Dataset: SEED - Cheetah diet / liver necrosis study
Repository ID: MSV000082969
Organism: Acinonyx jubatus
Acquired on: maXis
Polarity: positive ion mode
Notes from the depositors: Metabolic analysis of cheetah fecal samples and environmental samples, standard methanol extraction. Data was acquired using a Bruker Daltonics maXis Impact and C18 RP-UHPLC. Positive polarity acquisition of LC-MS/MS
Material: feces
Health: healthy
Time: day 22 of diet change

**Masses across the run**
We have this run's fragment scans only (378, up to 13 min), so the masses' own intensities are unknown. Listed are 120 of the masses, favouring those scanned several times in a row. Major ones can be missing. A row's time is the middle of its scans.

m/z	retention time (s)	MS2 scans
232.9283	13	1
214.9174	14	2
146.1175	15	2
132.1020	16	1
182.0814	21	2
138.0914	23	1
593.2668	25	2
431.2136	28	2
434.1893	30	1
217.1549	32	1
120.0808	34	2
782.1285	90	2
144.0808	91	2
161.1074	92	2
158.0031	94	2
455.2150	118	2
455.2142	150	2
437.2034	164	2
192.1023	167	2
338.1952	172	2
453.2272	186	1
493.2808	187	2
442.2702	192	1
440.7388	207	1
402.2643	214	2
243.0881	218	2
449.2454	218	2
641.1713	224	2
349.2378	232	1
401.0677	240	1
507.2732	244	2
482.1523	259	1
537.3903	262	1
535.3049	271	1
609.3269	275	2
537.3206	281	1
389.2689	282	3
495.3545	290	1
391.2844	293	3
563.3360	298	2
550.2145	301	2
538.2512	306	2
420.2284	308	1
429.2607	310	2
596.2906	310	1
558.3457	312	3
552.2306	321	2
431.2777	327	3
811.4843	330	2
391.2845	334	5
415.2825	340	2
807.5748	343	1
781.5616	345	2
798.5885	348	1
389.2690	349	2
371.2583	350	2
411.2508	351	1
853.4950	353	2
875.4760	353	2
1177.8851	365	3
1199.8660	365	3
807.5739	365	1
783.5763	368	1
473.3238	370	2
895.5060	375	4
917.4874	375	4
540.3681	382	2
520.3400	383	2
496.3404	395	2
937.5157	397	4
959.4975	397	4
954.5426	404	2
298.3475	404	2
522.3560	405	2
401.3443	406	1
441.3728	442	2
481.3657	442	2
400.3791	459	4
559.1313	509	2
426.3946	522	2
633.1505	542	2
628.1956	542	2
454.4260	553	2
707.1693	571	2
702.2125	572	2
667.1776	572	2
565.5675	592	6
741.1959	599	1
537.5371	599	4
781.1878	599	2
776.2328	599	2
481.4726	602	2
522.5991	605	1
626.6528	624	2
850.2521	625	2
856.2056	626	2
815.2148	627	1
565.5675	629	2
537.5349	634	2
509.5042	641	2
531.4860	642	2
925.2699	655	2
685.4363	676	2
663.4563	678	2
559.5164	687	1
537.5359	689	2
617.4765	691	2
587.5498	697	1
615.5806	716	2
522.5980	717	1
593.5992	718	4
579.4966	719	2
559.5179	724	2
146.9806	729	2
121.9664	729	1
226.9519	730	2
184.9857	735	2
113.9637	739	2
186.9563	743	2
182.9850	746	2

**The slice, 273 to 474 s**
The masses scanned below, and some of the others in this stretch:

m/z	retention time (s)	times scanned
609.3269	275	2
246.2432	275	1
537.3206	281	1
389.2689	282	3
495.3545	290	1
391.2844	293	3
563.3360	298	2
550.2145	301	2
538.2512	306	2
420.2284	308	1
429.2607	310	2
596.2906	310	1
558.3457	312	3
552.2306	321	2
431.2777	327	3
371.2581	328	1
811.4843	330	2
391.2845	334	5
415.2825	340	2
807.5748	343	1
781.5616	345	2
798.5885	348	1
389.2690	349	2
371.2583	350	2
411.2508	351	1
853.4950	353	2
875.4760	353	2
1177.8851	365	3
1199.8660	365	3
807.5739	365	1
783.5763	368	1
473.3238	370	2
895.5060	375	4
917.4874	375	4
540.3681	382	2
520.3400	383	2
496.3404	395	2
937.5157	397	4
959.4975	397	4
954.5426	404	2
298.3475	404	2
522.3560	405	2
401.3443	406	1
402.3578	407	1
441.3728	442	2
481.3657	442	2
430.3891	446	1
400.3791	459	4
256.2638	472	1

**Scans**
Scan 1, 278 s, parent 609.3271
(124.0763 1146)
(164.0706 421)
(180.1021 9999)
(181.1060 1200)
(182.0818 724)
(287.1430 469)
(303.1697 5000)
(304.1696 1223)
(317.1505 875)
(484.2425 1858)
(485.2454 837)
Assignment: Likely formula C33H44N4O7 ([M+H]+, ion C33H45N4O7+). Confidence 0.87.
Peaks:
m/z 124.0763 C7H10NO+
m/z 164.0706 C9H10NO2+
m/z 180.1021 C10H14NO2+
m/z 182.0818 C9H12NO3+
m/z 287.1430 C21H19O+
m/z 303.1697 C17H23N2O3+
m/z 304.1696 C21H22NO+
m/z 317.1505 C17H21N2O4+

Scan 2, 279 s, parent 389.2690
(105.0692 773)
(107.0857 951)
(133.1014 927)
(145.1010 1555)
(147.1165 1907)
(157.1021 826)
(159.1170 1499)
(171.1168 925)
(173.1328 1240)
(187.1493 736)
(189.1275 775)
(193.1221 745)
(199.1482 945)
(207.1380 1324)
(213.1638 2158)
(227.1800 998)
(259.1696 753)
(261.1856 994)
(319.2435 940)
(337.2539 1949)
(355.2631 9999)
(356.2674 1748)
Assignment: Composition C24H37O4+; not identified further.

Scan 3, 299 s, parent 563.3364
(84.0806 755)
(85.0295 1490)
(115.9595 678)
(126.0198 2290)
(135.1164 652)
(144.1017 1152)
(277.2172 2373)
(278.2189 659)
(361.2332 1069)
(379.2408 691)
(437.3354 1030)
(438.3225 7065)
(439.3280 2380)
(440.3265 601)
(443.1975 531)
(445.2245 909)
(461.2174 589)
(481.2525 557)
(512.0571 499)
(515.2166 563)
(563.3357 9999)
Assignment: Ion formula probably C27H51N2O8S+. Confidence 0.72.
Chance of each structure for C27H50N2O8S [M+H]+:
C[N+](C)(C)CC(CC(=O)[O-])OC(=O)CCCCCCCC=CCCCCCCCC(=O)NCCS(=O)(=O)O (in silico) (18%)
not listed (82%)
Peaks:
m/z 84.0806 C5H10N+
m/z 135.1164 C10H15+
m/z 144.1017 C7H14NO2+
m/z 277.2172 C18H29O2+
m/z 361.2332 C17H33N2O6+
m/z 438.3225 C25H44NO5+
m/z 445.2245 C22H37O7S+
m/z 563.3357 C27H51N2O8S+ precursor

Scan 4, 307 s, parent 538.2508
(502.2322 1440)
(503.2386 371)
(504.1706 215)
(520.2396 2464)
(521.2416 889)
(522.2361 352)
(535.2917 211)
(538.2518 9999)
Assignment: Ion formula probably C30H34F2N3O4+. This scan alone may not settle the call. Confidence 0.88.
Chance of each structure for C30H33F2N3O4 [M+H]+:
CC(C)(O)c1ccc(CN2CCC(c3ccc4ncc(C5CCC(=O)NC5=O)cc4c3F)C(C)(O)C2)cc1F (26%)
Cc1cccc(C(F)F)c1Oc1ccc(C(C)(C)O)cc1-c1cn(C)c(=O)c2[nH]c(C(=O)NC(C)(C)C)cc12 (6%)
Cc1cc(F)cc(C)c1Oc1ccc(C(C)(O)CF)cc1-c1cn(C)c(=O)c2[nH]c(C(=O)NC(C)(C)C)cc12 (3%)
not listed (65%)
Peaks:
m/z 503.2386 C30H31F2N3O2+•
m/z 520.2396 C30H32F2N3O3+
m/z 538.2518 C30H34F2N3O4+ precursor

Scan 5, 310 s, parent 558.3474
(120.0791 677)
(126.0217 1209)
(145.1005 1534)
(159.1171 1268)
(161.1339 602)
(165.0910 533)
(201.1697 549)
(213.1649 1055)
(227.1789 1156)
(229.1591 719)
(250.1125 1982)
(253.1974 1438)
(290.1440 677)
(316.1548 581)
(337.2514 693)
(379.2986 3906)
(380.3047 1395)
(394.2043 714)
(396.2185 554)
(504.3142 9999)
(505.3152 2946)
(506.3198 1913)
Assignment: Tentatively CC(CCCC(C)C1CCC2C3C(O)CC4CC(O)CCC4(C)C3CC(O)C12C)C(=O)NCCS(=O)(=O)O or a related isomer (C29H51NO7S, [M+H]+). Confidence 0.50. Class: Steroids and steroid derivatives.
Chance of each structure for C29H51NO7S [M+H]+:
CC(CCCC(C)C1CCC2C3C(O)CC4CC(O)CCC4(C)C3CC(O)C12C)C(=O)NCCS(=O)(=O)O (40%)
CC(CCCC(C)C1CCC2C3C(O)CC4CC(O)CC(O)C4(C)C3CCC12C)C(=O)NCCS(=O)(=O)O (6%)
not listed (54%)
Peaks:
m/z 126.0217 C2H8NO3S+
m/z 145.1005 C11H13+
m/z 159.1171 C12H15+
m/z 165.0910 C10H13O2+
m/z 213.1649 C16H21+
m/z 227.1789 C17H23+
m/z 229.1591 C16H21O+
m/z 379.2986 C27H39O+
m/z 504.3142 C29H46NO4S+

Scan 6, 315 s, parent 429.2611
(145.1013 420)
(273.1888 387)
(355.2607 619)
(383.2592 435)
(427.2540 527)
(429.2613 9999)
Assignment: Ion formula probably C24H38NaO5+.

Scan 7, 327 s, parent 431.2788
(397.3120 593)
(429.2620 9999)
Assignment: Ion formula probably C24H40NaO5+. Another ion of the same compound would help confirm this.

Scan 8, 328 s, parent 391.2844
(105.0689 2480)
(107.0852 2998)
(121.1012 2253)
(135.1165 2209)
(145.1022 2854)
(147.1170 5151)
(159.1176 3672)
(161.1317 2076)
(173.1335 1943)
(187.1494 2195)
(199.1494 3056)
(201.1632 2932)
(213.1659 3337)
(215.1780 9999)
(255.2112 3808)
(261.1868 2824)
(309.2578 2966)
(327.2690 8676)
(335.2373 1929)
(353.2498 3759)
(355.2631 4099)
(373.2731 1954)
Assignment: Composition C24H39O4+; not identified further. Confidence 1.00.
Peaks:
m/z 105.0689 C8H9+
m/z 107.0852 C8H11+
m/z 121.1012 C9H13+
m/z 135.1165 C10H15+
m/z 145.1022 C11H13+
m/z 147.1170 C11H15+
m/z 159.1176 C12H15+
m/z 161.1317 C12H17+
m/z 173.1335 C13H17+
m/z 201.1632 C15H21+
m/z 255.2112 C19H27+
m/z 309.2578 C23H33+
m/z 327.2690 C23H35O+
m/z 355.2631 C24H35O2+
m/z 373.2731 C24H37O3+

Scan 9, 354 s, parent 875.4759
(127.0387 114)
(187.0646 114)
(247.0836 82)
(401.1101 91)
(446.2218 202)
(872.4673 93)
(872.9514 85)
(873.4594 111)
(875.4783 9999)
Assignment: Composition C45H72NaO15+; not identified further. Another ion of the same compound would help confirm this.

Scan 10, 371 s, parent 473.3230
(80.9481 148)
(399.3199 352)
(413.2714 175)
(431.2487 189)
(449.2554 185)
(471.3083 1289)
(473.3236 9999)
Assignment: Ion formula probably C27H46NaO5+. This scan alone may not settle the call.

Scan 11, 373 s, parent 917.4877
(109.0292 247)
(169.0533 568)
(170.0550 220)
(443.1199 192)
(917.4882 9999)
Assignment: Likely formula C47H74O16 ([M+Na]+, ion C47H74NaO16+). Another ion of the same compound would help confirm this. Confidence 0.75.
Peaks:
m/z 109.0292 C6H5O2+
m/z 443.1199 C19H23O12+
m/z 917.4882 C47H74NaO16+ precursor

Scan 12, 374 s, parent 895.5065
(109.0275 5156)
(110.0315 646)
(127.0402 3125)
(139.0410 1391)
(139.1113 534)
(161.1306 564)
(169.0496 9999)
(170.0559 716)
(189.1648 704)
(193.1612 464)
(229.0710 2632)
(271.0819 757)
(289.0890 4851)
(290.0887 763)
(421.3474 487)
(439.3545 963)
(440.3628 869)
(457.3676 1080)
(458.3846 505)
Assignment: Elutes with scan 11, and the two masses fit one molecule, C47H74O16, as [M+Na]+ there and [M+H]+ here. The ion is then C47H75O16+.
Peaks:
m/z 109.0275 C6H5O2+
m/z 139.1113 C9H15O+
m/z 169.0496 C8H9O4+
m/z 189.1648 C14H21+
m/z 229.0710 C10H13O6+
m/z 271.0819 C12H15O7+
m/z 421.3474 C30H45O+
m/z 457.3676 C30H49O3+

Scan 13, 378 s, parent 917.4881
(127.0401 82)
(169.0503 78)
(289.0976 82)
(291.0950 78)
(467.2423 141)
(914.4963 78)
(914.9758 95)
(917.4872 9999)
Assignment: Ion formula probably C47H74NaO16+. Another ion of the same compound would help confirm this.

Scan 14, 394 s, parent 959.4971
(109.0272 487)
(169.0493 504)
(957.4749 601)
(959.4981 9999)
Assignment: Composition C49H76NaO17+; not identified further. Another ion of the same compound would help confirm this.

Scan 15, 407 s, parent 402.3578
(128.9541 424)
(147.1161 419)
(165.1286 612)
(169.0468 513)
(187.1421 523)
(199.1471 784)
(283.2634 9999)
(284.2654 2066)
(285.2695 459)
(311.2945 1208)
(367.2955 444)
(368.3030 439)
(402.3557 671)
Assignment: Composition C23H48NO4+; not identified further. This scan alone may not settle the call. Confidence 0.92.
Peaks:
m/z 147.1161 C11H15+
m/z 283.2634 C18H35O2+
m/z 311.2945 C20H39O2+
m/z 402.3557 C23H48NO4+ precursor

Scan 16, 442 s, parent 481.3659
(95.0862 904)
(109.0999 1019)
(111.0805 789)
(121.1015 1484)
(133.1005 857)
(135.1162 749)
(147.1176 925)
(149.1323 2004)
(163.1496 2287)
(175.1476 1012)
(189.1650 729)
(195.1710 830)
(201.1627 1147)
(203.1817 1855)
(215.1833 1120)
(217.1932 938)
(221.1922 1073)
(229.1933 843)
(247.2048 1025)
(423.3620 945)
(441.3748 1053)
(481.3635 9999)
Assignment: Ion formula probably C30H50NaO3+. Confidence 0.65.
Peaks:
m/z 95.0862 C7H11+
m/z 111.0805 C7H11O+
m/z 121.1015 C9H13+
m/z 133.1005 C10H13+
m/z 135.1162 C10H15+
m/z 147.1176 C11H15+
m/z 149.1323 C11H17+
m/z 175.1476 C13H19+
m/z 195.1710 C11H24NaO+
m/z 247.2048 C17H27O+
m/z 423.3620 C30H47O+
m/z 481.3635 C30H50NaO3+ precursor

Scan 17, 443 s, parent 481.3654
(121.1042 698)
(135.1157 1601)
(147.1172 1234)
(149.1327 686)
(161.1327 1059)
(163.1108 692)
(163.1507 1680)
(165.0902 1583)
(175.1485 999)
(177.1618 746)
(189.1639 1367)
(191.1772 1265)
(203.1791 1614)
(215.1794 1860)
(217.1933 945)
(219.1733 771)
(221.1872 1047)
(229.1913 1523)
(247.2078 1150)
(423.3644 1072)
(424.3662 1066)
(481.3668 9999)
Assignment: Likely formula C30H50O3 ([M+Na]+, ion C30H50NaO3+). This scan alone may not settle the call. Confidence 0.81.
Peaks:
m/z 147.1172 C11H15+
m/z 149.1327 C11H17+
m/z 161.1327 C12H17+
m/z 165.0902 C10H13O2+
m/z 175.1485 C13H19+
m/z 189.1639 C14H21+
m/z 203.1791 C15H23+
m/z 215.1794 C16H23+
m/z 221.1872 C13H26NaO+
m/z 424.3662 C28H49NaO+•
m/z 481.3668 C30H50NaO3+ precursor

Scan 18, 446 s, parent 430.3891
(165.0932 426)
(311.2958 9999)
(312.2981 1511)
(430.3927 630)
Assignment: Composition C25H52NO4+; not identified further. This scan alone may not settle the call.

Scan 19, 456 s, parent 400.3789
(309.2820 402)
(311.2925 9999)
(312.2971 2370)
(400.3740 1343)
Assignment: Composition C24H50NO3+; not identified further. This scan alone may not settle the call.

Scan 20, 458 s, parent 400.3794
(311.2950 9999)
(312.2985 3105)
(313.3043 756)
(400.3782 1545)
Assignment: Tentatively 2-hydroxyethyl-dimethyl-(2-octadecanoyloxyethyl)azanium, CCCCCCCCCCCCCCCCCC(=O)OCC[N+](C)(C)CCO or a related isomer (C24H50NO3, [M]+). Confidence 0.59.
Peaks:
m/z 311.2950 C20H39O2+
m/z 400.3782 C24H50NO3+ precursor

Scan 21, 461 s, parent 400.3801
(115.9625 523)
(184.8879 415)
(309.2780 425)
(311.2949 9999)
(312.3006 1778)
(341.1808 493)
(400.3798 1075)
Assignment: Composition C24H50NO3+; not identified further. This scan alone may not settle the call. Confidence 0.94.
Peaks:
m/z 311.2949 C20H39O2+
m/z 400.3798 C24H50NO3+ precursor

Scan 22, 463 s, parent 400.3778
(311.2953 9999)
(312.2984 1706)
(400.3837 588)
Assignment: Tentatively 2-hydroxyethyl-dimethyl-(2-octadecanoyloxyethyl)azanium, CCCCCCCCCCCCCCCCCC(=O)OCC[N+](C)(C)CCO or a related isomer (C24H50NO3, [M]+). Confidence 0.59.
Peaks:
m/z 311.2953 C20H39O2+

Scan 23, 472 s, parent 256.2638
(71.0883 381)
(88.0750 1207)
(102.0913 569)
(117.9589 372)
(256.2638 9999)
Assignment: Tentatively 4-Dodecylmorpholine, CCCCCCCCCCCCN1CCOCC1 or a related isomer (C16H33NO, [M+H]+). Confidence 0.54.
Chance of each structure:
4-Dodecylmorpholine, CCCCCCCCCCCCN1CCOCC1 as [M+H]+ (39%)
Palmitamide, CCCCCCCCCCCCCCCC(N)=O as [M+H]+ (12%)
Lauryldiethanolamine, CCCCCCCCCCCCN(CCO)CCO as [M+H-H2O]+ (3%)
not listed (46%)
Peaks:
m/z 88.0750 C4H10NO+
m/z 102.0913 C5H12NO+
m/z 256.2638 C16H34NO+ precursor

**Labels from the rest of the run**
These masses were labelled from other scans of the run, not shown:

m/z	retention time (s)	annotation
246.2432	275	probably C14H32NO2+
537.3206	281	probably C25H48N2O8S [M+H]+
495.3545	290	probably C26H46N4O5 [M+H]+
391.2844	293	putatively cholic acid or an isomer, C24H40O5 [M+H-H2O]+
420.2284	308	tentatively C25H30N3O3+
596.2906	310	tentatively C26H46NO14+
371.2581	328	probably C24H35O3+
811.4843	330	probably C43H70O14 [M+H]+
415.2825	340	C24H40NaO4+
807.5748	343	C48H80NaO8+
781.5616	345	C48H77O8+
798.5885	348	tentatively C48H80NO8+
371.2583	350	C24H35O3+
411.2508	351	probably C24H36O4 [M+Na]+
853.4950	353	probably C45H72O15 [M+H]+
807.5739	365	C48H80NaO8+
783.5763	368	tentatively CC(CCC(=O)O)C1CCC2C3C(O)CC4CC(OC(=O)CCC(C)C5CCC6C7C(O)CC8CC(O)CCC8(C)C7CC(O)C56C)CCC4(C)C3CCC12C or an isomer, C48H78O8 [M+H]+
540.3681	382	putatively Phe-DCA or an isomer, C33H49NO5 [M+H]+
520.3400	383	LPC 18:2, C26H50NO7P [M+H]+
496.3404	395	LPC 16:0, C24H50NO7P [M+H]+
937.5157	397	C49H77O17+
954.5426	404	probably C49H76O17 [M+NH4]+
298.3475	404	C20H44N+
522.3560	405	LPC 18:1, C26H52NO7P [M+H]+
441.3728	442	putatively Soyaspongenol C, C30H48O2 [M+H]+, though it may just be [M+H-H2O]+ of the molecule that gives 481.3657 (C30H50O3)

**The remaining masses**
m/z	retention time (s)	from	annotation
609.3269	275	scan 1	probably C33H44N4O7 [M+H]+
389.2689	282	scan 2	probably C24H37O4+
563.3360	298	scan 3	tentatively C27H51N2O8S+
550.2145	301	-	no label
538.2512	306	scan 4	tentatively C30H34F2N3O4+
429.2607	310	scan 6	tentatively C24H38NaO5+
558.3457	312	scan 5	tentatively CC(CCCC(C)C1CCC2C3C(O)CC4CC(O)CCC4(C)C3CC(O)C12C)C(=O)NCCS(=O)(=O)O or an isomer, C29H51NO7S [M+H]+
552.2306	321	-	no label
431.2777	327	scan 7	tentatively C24H40NaO5+
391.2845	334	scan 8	C24H39O4+
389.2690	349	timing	probably [M+H]+ of the molecule that gives 411.2508 (C24H36O4)
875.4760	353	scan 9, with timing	probably [M+Na]+ of the molecule that gives 853.4950 (C45H72O15)
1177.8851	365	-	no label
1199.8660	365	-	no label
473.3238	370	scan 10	tentatively C27H46NaO5+
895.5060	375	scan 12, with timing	probably [M+H]+ of the molecule that gives 917.4874 (C47H74O16)
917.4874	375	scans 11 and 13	probably C47H74O16 [M+Na]+
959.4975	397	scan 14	probably C49H76NaO17+
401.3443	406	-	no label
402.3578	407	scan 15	probably C23H48NO4+
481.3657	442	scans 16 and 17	probably C30H50O3 [M+Na]+
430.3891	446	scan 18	probably C25H52NO4+
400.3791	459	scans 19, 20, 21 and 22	tentatively 2-hydroxyethyl-dimethyl-(2-octadecanoyloxyethyl)azanium or an isomer, C24H50NO3 [M]+, usually a lab contaminant
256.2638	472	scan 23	tentatively 4-Dodecylmorpholine or an isomer, C16H33NO [M+H]+, usually a lab contaminant

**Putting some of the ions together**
- At 351 s, 2 masses probably come from one molecule, C24H36O4: 411.2508 [M+Na]+ and 389.2690 [M+H]+.
- At 353 s, 2 masses probably come from one molecule, C45H72O15: 853.4950 [M+H]+ and 875.4760 [M+Na]+.
- At 375 s, 2 masses probably come from one molecule, C47H74O16: 917.4874 [M+Na]+ and 895.5060 [M+H]+.